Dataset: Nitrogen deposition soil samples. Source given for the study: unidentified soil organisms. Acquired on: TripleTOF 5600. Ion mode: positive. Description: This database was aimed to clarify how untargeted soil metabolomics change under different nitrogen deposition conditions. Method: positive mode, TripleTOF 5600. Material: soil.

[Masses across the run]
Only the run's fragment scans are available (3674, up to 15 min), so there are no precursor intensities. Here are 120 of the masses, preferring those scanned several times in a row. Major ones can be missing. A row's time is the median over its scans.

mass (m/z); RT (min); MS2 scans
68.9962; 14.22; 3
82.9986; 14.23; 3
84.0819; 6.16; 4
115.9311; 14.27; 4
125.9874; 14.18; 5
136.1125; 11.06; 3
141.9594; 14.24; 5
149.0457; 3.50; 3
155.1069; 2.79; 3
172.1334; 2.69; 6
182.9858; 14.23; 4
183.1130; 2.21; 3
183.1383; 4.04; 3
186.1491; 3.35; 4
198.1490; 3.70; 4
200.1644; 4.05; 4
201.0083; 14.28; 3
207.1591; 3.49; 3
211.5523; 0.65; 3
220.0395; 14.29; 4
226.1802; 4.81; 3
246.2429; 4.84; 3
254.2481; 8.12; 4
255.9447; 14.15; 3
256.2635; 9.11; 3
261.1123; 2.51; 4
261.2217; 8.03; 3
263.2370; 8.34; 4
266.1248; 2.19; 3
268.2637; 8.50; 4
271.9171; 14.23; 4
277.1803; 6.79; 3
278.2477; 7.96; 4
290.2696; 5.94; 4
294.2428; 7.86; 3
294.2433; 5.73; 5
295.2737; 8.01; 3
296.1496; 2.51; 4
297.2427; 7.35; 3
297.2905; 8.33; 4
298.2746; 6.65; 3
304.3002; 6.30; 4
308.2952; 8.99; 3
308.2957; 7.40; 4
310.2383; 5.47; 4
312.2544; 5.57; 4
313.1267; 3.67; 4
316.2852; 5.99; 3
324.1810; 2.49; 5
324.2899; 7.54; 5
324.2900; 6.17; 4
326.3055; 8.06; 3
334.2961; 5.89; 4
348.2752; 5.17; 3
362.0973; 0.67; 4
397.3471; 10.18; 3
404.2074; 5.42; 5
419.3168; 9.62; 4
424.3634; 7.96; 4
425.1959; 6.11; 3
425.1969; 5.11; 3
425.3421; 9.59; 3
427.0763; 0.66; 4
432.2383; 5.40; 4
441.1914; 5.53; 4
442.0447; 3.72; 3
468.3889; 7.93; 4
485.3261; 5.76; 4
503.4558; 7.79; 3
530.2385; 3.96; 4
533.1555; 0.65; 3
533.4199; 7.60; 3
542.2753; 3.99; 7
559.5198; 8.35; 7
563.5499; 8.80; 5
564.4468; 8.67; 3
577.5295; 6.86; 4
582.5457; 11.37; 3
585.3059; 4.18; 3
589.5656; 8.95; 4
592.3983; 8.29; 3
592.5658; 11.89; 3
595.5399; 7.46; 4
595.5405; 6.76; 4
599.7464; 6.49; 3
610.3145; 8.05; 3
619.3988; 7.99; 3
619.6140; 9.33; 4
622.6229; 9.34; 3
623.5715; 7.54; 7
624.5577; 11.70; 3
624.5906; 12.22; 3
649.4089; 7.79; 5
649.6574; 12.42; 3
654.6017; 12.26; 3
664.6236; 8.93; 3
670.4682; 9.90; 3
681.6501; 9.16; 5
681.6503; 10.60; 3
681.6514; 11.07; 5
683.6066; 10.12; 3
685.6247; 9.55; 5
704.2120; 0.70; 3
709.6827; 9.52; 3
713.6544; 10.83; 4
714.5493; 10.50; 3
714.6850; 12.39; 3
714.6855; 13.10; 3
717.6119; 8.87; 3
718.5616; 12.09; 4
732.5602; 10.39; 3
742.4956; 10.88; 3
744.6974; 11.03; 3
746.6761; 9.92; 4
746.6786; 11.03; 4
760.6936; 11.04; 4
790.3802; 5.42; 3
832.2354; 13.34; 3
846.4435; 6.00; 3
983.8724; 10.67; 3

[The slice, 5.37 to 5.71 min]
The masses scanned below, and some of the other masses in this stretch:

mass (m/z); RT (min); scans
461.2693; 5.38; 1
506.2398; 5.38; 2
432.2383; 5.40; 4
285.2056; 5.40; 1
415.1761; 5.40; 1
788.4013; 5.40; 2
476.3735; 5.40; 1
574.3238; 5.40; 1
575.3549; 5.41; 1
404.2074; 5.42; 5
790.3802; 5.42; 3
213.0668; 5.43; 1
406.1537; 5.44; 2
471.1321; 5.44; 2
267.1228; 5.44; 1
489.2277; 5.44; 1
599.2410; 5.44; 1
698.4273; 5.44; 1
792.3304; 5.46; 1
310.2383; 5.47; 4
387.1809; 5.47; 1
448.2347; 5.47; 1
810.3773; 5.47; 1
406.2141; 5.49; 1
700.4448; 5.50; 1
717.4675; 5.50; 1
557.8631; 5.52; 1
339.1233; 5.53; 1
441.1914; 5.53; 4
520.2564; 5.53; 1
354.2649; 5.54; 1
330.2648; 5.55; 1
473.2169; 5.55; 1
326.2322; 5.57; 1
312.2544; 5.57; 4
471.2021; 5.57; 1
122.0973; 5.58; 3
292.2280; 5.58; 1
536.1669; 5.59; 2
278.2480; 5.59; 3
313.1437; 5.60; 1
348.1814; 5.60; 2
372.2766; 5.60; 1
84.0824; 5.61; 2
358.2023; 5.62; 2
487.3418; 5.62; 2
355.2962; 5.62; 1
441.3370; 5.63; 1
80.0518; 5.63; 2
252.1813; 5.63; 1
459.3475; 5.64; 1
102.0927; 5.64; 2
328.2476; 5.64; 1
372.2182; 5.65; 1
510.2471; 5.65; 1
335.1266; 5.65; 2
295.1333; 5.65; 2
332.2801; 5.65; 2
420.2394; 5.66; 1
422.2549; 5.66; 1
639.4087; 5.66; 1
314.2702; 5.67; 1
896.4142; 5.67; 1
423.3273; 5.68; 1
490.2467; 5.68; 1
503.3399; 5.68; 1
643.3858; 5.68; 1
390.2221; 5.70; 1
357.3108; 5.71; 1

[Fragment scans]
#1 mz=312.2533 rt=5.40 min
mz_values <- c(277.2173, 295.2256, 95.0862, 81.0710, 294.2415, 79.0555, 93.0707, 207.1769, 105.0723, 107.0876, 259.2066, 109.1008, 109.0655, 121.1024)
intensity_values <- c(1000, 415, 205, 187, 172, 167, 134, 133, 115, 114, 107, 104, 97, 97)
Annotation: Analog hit: 5-(1,2,4a,5-tetramethyl-7-oxo-3,4,8,8a-tetrahydro-2H-naphthalen-1-yl)-3-methylpentanoic acid | CC1=CC(=O)CC2C1(C)CCC(C)C2(C)CCC(C)CC(=O)O | [M+NH4]+ | delta -26.0157 | -C2H2. Likely C18H30O3, observed as [M+NH4]+. The scaffold is a hypothesis.
Assigned peaks: m/z 295.2256 C18H31O3+ (loss of NH3); m/z 277.2173 C18H29O2+ (loss of H2O + NH3); m/z 259.2066 C18H27O+ (loss of 2 H2O + NH3); m/z 121.1024 C9H13+ (loss of C9H21NO3); m/z 109.1008 C8H13+; m/z 109.0655 C7H9O+; m/z 95.0862 C7H11+; m/z 93.0707 C7H9+; m/z 81.0710 C6H9+; m/z 79.0555 C6H7+

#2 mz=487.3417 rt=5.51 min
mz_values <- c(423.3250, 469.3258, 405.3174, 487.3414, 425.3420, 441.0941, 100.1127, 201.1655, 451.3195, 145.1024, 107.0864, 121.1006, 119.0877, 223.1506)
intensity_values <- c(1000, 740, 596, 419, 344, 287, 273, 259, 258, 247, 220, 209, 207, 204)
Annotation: Composition C30H47O5+; not identified further.
Assigned peaks: m/z 487.3414 C30H47O5+ precursor; m/z 451.3195 C30H43O3+ (loss of 2 H2O); m/z 425.3420 C29H45O2+ (loss of CH2O3); m/z 423.3250 C29H43O2+ (loss of CH2O2 + H2O); m/z 405.3174 C29H41O+; m/z 223.1506 C17H19+; m/z 201.1655 C15H21+; m/z 145.1024 C11H13+; m/z 121.1006 C9H13+; m/z 107.0864 C8H11+
Ranked candidates for C30H46O5 [M+H]+: Quillaic acid, CC1(C)CCC2(C(=O)O)C(O)CC3(C)C(=CCC4C5(C)CCC(O)C(C)(C=O)C5CCC43C)C2C1, p=0.07; 2alpha,19alpha-Dihydroxy-3-oxo-urs-12-en-28-oic acid, CC1CCC2(C(=O)O)CCC3(C)C(=CCC4C5(C)CC(O)C(=O)C(C)(C)C5CCC43C)C2C1(C)O, p=0.05; none of these, p=0.88

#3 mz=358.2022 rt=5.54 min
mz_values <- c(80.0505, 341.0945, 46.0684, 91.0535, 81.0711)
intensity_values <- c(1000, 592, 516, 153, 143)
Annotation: Ion formula probably C21H28NO4+.
Assigned peaks: m/z 91.0535 C7H7+; m/z 81.0711 C6H9+; m/z 80.0505 C5H6N+
Ranked candidates for C21H27NO4 [M+H]+: CCCC(CC(=O)CC(=O)CCc1ccc(O)c(OC)c1)c1cc[nH]c1, p=0.11; none of these, p=0.89

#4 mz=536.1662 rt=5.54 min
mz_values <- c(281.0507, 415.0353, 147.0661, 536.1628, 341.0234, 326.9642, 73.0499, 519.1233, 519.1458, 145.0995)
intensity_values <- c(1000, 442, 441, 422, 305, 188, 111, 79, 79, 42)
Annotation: Reads as siloxane background ion.

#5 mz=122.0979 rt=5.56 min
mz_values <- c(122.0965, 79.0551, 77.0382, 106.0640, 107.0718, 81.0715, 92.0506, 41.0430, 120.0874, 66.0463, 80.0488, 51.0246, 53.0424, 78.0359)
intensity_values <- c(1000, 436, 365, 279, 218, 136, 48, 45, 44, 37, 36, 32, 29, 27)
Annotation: Composition C8H12N+; not identified further. Likely class: Pyridines and derivatives.
Assigned peaks: m/z 122.0965 C8H12N+ precursor; m/z 106.0640 C7H8N+ (loss of CH4); m/z 92.0506 C6H6N+ (loss of C2H6); m/z 81.0715 C6H9+ (loss of C2H3N); m/z 80.0488 C5H6N+ (loss of C3H6); m/z 79.0551 C6H7+ (loss of C2H5N); m/z 77.0382 C6H5+ (loss of C2H7N)

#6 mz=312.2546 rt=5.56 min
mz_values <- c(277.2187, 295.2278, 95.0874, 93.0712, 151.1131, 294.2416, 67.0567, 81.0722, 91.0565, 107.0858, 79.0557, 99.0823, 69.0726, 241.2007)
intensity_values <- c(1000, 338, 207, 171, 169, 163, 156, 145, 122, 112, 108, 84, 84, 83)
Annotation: Likely formula C18H30O3 ([M+NH4]+, ion C18H34NO3+).
Assigned peaks: m/z 295.2278 C18H31O3+ (loss of NH3); m/z 294.2416 C18H32NO2+ (loss of H2O); m/z 277.2187 C18H29O2+ (loss of H2O + NH3); m/z 151.1131 C10H15O+ (loss of C8H19NO2); m/z 107.0858 C8H11+; m/z 99.0823 C6H11O+; m/z 93.0712 C7H9+; m/z 79.0557 C6H7+

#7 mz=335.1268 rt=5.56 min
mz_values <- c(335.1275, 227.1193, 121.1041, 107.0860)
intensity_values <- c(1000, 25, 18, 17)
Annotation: Ion formula probably C19H20NaO4+. Another ion of the same compound would help confirm this.

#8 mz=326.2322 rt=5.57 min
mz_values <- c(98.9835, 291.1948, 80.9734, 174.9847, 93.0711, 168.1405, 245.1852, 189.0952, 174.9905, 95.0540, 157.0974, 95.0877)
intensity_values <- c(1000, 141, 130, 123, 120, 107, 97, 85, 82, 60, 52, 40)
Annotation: Ion formula probably C18H32NO4+. This scan alone may not settle the call. Some main peaks are unassigned, so the spectrum may be mixed.

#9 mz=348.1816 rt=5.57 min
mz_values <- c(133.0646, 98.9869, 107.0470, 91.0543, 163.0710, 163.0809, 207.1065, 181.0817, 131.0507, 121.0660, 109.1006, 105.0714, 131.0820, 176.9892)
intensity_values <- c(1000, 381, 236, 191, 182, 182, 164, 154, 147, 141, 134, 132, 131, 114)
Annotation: Likely formula C19H22O5 ([M+NH4]+, ion C19H26NO5+).
Assigned peaks: m/z 133.0646 C9H9O+; m/z 131.0507 C9H7O+; m/z 121.0660 C8H9O+; m/z 109.1006 C8H13+; m/z 105.0714 C8H9+; m/z 91.0543 C7H7+
Ranked candidates for C19H22O5 [M+NH4]+: OCC(O)COc1ccc(Cc2ccc(OCC3CO3)cc2)cc1, p=0.10; none of these, p=0.90

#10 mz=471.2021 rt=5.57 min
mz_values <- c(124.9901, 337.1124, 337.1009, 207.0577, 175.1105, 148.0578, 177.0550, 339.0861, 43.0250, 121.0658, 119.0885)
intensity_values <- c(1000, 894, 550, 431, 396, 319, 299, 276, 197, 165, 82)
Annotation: Ion formula probably C26H31O8+. This scan alone may not settle the call.

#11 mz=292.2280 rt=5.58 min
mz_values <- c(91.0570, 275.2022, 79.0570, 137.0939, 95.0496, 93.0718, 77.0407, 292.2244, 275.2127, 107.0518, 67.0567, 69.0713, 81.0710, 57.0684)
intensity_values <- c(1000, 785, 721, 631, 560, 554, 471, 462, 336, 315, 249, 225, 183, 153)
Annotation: Ion formula probably C18H30NO2+. Some main peaks are unassigned, so the spectrum may be mixed.

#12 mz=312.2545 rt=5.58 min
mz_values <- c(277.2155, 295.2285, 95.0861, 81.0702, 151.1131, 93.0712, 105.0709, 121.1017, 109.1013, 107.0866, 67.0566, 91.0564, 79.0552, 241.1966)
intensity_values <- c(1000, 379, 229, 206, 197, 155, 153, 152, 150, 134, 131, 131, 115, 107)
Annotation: Composition C18H34NO3+; not identified further.
Assigned peaks: m/z 295.2285 C18H31O3+ (loss of NH3); m/z 277.2155 C18H29O2+ (loss of H2O + NH3); m/z 241.1966 C18H25+; m/z 151.1131 C10H15O+ (loss of C8H19NO2); m/z 121.1017 C9H13+ (loss of C9H21NO3); m/z 109.1013 C8H13+; m/z 107.0866 C8H11+; m/z 105.0709 C8H9+; m/z 95.0861 C7H11+; m/z 93.0712 C7H9+; m/z 81.0702 C6H9+; m/z 79.0552 C6H7+

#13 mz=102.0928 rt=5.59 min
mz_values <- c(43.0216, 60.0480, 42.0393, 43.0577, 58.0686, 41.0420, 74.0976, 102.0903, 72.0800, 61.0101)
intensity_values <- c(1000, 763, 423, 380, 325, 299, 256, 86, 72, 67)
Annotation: Neutral losses: CO to 74.0976. Small ions: 74.0976 C4H12N+. No confident formula. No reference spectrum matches.

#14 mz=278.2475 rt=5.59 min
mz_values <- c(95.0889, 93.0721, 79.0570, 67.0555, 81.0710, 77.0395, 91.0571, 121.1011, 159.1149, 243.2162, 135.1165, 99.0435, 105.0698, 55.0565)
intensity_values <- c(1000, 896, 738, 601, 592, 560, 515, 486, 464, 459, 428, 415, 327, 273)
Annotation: Ion formula probably C18H32NO+. This scan alone may not settle the call. Some main peaks are unassigned, so the spectrum may be mixed.

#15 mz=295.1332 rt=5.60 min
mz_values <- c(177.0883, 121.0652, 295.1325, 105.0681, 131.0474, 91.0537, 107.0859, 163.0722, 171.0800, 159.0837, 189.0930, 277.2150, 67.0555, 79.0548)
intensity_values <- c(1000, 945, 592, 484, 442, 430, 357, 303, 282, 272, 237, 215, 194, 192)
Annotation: Ion formula probably C19H19O3+. Another ion of the same compound would help confirm this.

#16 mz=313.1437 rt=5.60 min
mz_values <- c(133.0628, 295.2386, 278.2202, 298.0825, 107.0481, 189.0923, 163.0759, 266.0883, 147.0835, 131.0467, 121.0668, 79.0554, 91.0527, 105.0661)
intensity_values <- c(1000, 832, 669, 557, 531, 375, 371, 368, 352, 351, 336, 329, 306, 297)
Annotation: Ion formula probably C19H21O4+. Some main peaks are unassigned, so the spectrum may be mixed.

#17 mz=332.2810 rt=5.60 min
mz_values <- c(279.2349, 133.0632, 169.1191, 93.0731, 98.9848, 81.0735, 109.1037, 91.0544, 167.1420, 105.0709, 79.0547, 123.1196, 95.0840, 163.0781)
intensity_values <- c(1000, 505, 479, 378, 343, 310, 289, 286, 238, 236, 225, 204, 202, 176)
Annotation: Likely formula C18H34O4 ([M+NH4]+, ion C18H38NO4+).

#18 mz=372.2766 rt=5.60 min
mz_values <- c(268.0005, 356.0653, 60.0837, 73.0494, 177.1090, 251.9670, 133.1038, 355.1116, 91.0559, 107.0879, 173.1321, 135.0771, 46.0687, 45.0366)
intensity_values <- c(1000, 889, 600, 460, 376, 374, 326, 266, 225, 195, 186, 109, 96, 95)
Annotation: No confident formula. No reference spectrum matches.

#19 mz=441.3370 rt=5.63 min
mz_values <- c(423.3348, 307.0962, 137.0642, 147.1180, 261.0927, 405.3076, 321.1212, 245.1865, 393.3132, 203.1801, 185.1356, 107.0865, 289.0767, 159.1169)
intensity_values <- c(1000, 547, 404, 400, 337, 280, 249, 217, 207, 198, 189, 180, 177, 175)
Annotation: Small ions: 147.1180 C11H15+, 107.0865 C8H11+. No confident formula. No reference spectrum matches.

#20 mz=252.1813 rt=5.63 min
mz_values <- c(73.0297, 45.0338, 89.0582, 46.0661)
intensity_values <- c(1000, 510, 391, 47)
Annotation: Tentatively 2-[2-(2-butoxyethoxy)ethoxy]ethyl formate, CCCCOCCOCCOCCOC=O or a related isomer (C11H22O5, [M+NH4]+). Likely class: Carboxylic acids and derivatives.
Assigned peaks: m/z 73.0297 C3H5O2+; m/z 45.0338 C2H5O+
Ranked candidates for C11H22O5 [M+NH4]+: 2-[2-(2-butoxyethoxy)ethoxy]ethyl formate, CCCCOCCOCCOCCOC=O, p=0.41; none of these, p=0.59

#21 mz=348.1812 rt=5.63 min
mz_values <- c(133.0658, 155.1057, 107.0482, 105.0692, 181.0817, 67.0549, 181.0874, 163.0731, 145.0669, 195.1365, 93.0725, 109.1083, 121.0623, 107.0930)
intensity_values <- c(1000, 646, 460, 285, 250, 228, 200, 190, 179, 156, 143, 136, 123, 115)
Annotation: Likely formula C19H22O5 ([M+NH4]+, ion C19H26NO5+).
Assigned peaks: m/z 181.0874 C10H13O3+ (loss of C9H13NO2); m/z 155.1057 C9H15O2+ (loss of C10H11NO3); m/z 133.0658 C9H9O+; m/z 107.0482 C7H7O+; m/z 105.0692 C8H9+; m/z 67.0549 C5H7+

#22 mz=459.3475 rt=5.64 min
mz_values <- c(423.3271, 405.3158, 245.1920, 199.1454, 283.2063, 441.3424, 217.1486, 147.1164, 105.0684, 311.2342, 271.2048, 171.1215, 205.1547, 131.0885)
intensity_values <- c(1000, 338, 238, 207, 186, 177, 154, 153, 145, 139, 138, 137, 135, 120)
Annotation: Composition C29H47O4+; not identified further.
Assigned peaks: m/z 423.3271 C29H43O2+ (loss of 2 H2O); m/z 405.3158 C29H41O+ (loss of 3 H2O); m/z 283.2063 C20H27O+ (loss of C9H20O3); m/z 271.2048 C19H27O+ (loss of C10H20O3); m/z 245.1920 C17H25O+; m/z 147.1164 C11H15+
Ranked candidates for C29H46O4 [M+H]+: aragusterol A, CC1CC1C(C)CC(O)C1(C2CCC3C4CCC5CC(=O)CCC5(C)C4CC(O)C32C)CO1, p=0.10; none of these, p=0.90

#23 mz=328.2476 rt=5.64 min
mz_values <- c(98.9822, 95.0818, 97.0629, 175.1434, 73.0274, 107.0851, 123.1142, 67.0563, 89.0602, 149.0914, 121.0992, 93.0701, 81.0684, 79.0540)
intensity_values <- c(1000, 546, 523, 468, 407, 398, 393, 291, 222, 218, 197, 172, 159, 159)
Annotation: Ion formula probably C18H34NO4+. This scan alone may not settle the call. Some main peaks are unassigned, so the spectrum may be mixed.

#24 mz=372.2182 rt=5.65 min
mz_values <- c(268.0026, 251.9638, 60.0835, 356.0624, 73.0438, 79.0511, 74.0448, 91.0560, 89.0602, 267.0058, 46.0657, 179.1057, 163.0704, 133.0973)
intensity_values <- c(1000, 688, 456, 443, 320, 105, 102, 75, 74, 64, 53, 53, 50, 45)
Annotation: Small ions: 89.0602 C4H9O2+, 46.0657 C2H8N+. No confident formula. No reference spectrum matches.

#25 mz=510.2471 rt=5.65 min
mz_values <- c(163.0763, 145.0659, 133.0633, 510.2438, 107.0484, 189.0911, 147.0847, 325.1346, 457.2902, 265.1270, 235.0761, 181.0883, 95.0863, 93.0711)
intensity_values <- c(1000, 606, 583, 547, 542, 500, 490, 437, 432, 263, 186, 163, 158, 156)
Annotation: Small ions: 95.0863 C7H11+, 93.0711 C7H9+. No confident formula. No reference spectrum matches.

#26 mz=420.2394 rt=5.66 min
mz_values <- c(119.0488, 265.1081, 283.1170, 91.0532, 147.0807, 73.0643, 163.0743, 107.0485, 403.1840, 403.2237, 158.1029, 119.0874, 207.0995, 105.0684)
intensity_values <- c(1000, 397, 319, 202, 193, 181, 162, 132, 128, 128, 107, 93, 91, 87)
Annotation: Ion formula probably C23H34NO6+.
Assigned peaks: m/z 283.1170 C14H19O6+ (loss of C9H15N); m/z 265.1081 C14H17O5+ (loss of C9H17NO); m/z 163.0743 C10H11O2+; m/z 147.0807 C10H11O+; m/z 119.0488 C8H7O+; m/z 107.0485 C7H7O+; m/z 91.0532 C7H7+; m/z 73.0643 C4H9O+

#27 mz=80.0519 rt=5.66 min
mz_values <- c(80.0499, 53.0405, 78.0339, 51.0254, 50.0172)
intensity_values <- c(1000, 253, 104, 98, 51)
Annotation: Composition C5H6N+; not identified further.

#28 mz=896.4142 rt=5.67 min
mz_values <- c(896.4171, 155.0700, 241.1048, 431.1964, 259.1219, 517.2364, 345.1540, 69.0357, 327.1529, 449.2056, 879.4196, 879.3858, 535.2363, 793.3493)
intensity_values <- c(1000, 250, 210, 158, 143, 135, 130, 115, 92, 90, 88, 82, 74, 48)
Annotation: Composition C40H66NO21+; not identified further. Likely class: Carboxylic acids and derivatives.
Assigned peaks: m/z 896.4171 C40H66NO21+ precursor; m/z 879.3858 C40H63O21+ (loss of NH3); m/z 793.3493 C36H57O19+ (loss of C4H9NO2); m/z 535.2363 C24H39O13+; m/z 345.1540 C16H25O8+; m/z 155.0700 C8H11O3+

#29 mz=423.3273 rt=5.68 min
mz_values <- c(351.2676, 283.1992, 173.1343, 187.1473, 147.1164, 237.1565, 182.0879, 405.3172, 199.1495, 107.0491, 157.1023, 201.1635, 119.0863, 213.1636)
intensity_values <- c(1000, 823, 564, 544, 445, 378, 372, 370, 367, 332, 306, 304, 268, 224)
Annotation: Composition C29H43O2+; not identified further.
Assigned peaks: m/z 405.3172 C29H41O+ (loss of H2O); m/z 351.2676 C25H35O+ (loss of C4H8O); m/z 213.1636 C16H21+; m/z 201.1635 C15H21+; m/z 199.1495 C15H19+; m/z 187.1473 C14H19+; m/z 173.1343 C13H17+; m/z 157.1023 C12H13+; m/z 147.1164 C11H15+; m/z 119.0863 C9H11+; m/z 107.0491 C7H7O+

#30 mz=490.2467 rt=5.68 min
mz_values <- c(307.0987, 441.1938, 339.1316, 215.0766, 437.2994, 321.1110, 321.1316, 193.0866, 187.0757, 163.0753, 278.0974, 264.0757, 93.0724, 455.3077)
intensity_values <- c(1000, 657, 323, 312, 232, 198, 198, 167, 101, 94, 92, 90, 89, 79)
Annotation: Composition C26H36NO8+; not identified further. This scan alone may not settle the call.
Assigned peaks: m/z 441.1938 C25H29O7+; m/z 321.1316 C17H21O6+ (loss of C9H15NO2); m/z 215.0766 C6H15O8+; m/z 193.0866 C11H13O3+; m/z 187.0757 C12H11O2+; m/z 163.0753 C10H11O2+

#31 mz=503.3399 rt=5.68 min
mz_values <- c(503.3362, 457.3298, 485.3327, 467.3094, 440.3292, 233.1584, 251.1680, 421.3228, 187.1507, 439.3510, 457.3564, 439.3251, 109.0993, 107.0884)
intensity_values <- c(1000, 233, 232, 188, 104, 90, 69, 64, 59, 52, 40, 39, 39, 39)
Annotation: Ion formula probably C30H47O6+.

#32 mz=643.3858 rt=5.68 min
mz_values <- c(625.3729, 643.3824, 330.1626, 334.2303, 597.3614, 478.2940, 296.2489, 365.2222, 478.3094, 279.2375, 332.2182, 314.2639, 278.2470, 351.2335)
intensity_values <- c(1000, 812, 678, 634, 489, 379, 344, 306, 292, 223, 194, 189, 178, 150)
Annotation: Neutral losses: H2O to 625.3729. Tentative formulas, best first: C41H50F3N2O+, score 0.83; C38H51N4O5+, score 0.14. Top candidate: [M+H]+ of C41H49F3N2O. Under C41H50F3N2O+: assigned product ions: 625.3729 C41H48F3N2+, 478.3094 C34H40NO+, 365.2222 C21H28F3N2+, 351.2335 C22H30F3+, 314.2639 C19H34F2N+, 278.2470 C18H32NO+. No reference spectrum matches.

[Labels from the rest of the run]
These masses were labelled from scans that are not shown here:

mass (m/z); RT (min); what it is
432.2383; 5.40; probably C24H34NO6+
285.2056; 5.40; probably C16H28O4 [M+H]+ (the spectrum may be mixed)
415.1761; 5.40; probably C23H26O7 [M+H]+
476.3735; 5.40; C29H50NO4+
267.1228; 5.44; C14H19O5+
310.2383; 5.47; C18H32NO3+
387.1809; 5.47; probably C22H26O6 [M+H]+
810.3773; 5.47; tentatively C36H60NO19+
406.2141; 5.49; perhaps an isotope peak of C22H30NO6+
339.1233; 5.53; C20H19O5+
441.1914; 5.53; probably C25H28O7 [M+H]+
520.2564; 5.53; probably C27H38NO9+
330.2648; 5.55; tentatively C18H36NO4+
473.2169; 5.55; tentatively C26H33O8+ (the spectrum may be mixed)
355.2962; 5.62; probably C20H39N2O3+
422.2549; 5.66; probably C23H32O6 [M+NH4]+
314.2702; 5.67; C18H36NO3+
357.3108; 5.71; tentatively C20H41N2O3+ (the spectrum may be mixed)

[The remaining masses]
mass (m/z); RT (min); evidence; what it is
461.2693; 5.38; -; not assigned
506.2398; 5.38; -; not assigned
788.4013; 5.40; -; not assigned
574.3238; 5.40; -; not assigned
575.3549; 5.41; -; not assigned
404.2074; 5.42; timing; probably [M+NH4]+ of the molecule that gives 387.1809 (C22H26O6)
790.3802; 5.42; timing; probably [2M+NH4]+ of the molecule that gives 387.1809 (C22H26O6)
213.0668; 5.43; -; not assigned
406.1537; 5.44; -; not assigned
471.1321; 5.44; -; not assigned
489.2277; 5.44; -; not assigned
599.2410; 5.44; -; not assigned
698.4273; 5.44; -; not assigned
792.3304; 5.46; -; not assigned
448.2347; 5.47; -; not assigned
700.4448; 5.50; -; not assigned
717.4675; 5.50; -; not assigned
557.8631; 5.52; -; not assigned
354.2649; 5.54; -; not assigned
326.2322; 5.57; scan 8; tentatively C18H32NO4+ (the spectrum may be mixed)
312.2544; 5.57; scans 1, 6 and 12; probably C18H30O3 [M+NH4]+
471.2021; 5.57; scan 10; tentatively C26H31O8+
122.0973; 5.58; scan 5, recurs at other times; C8H12N+ (perhaps background, or a peak's tail)
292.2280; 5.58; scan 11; tentatively C18H30NO2+ (the spectrum may be mixed)
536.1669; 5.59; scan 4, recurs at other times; probably a siloxane background ion (perhaps background, or a peak's tail)
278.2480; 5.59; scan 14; tentatively C18H32NO+ (the spectrum may be mixed)
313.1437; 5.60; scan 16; tentatively C19H21O4+ (the spectrum may be mixed)
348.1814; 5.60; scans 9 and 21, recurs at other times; probably C19H22O5 [M+NH4]+ (perhaps background, or a peak's tail)
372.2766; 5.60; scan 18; not assigned
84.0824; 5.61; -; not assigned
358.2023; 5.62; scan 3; tentatively C21H28NO4+
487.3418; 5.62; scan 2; C30H47O5+
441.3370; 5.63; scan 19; not assigned
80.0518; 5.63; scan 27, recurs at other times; probably C5H6N+ (perhaps background, or a peak's tail)
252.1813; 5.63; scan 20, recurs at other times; tentatively 2-[2-(2-butoxyethoxy)ethoxy]ethyl formate or an isomer, C11H22O5 [M+NH4]+, usually a lab contaminant (perhaps background, or a peak's tail)
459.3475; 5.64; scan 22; C29H47O4+
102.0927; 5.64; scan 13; not assigned
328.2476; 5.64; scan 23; tentatively C18H34NO4+ (the spectrum may be mixed)
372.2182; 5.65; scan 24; not assigned
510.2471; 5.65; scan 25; not assigned
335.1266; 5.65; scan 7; tentatively C19H20NaO4+
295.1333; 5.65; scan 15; tentatively C19H19O3+
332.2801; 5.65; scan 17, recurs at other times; probably C18H34O4 [M+NH4]+ (perhaps background, or a peak's tail)
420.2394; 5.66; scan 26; tentatively C23H34NO6+
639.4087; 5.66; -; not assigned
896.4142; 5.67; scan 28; C40H66NO21+
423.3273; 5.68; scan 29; C29H43O2+
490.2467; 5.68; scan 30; probably C26H36NO8+
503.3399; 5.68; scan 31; tentatively C30H47O6+
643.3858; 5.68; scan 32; not assigned
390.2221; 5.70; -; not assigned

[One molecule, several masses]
- At 5.47 min, 3 masses probably come from one molecule, C22H26O6: 387.1809 [M+H]+, 404.2074 [M+NH4]+ and 790.3802 [2M+NH4]+.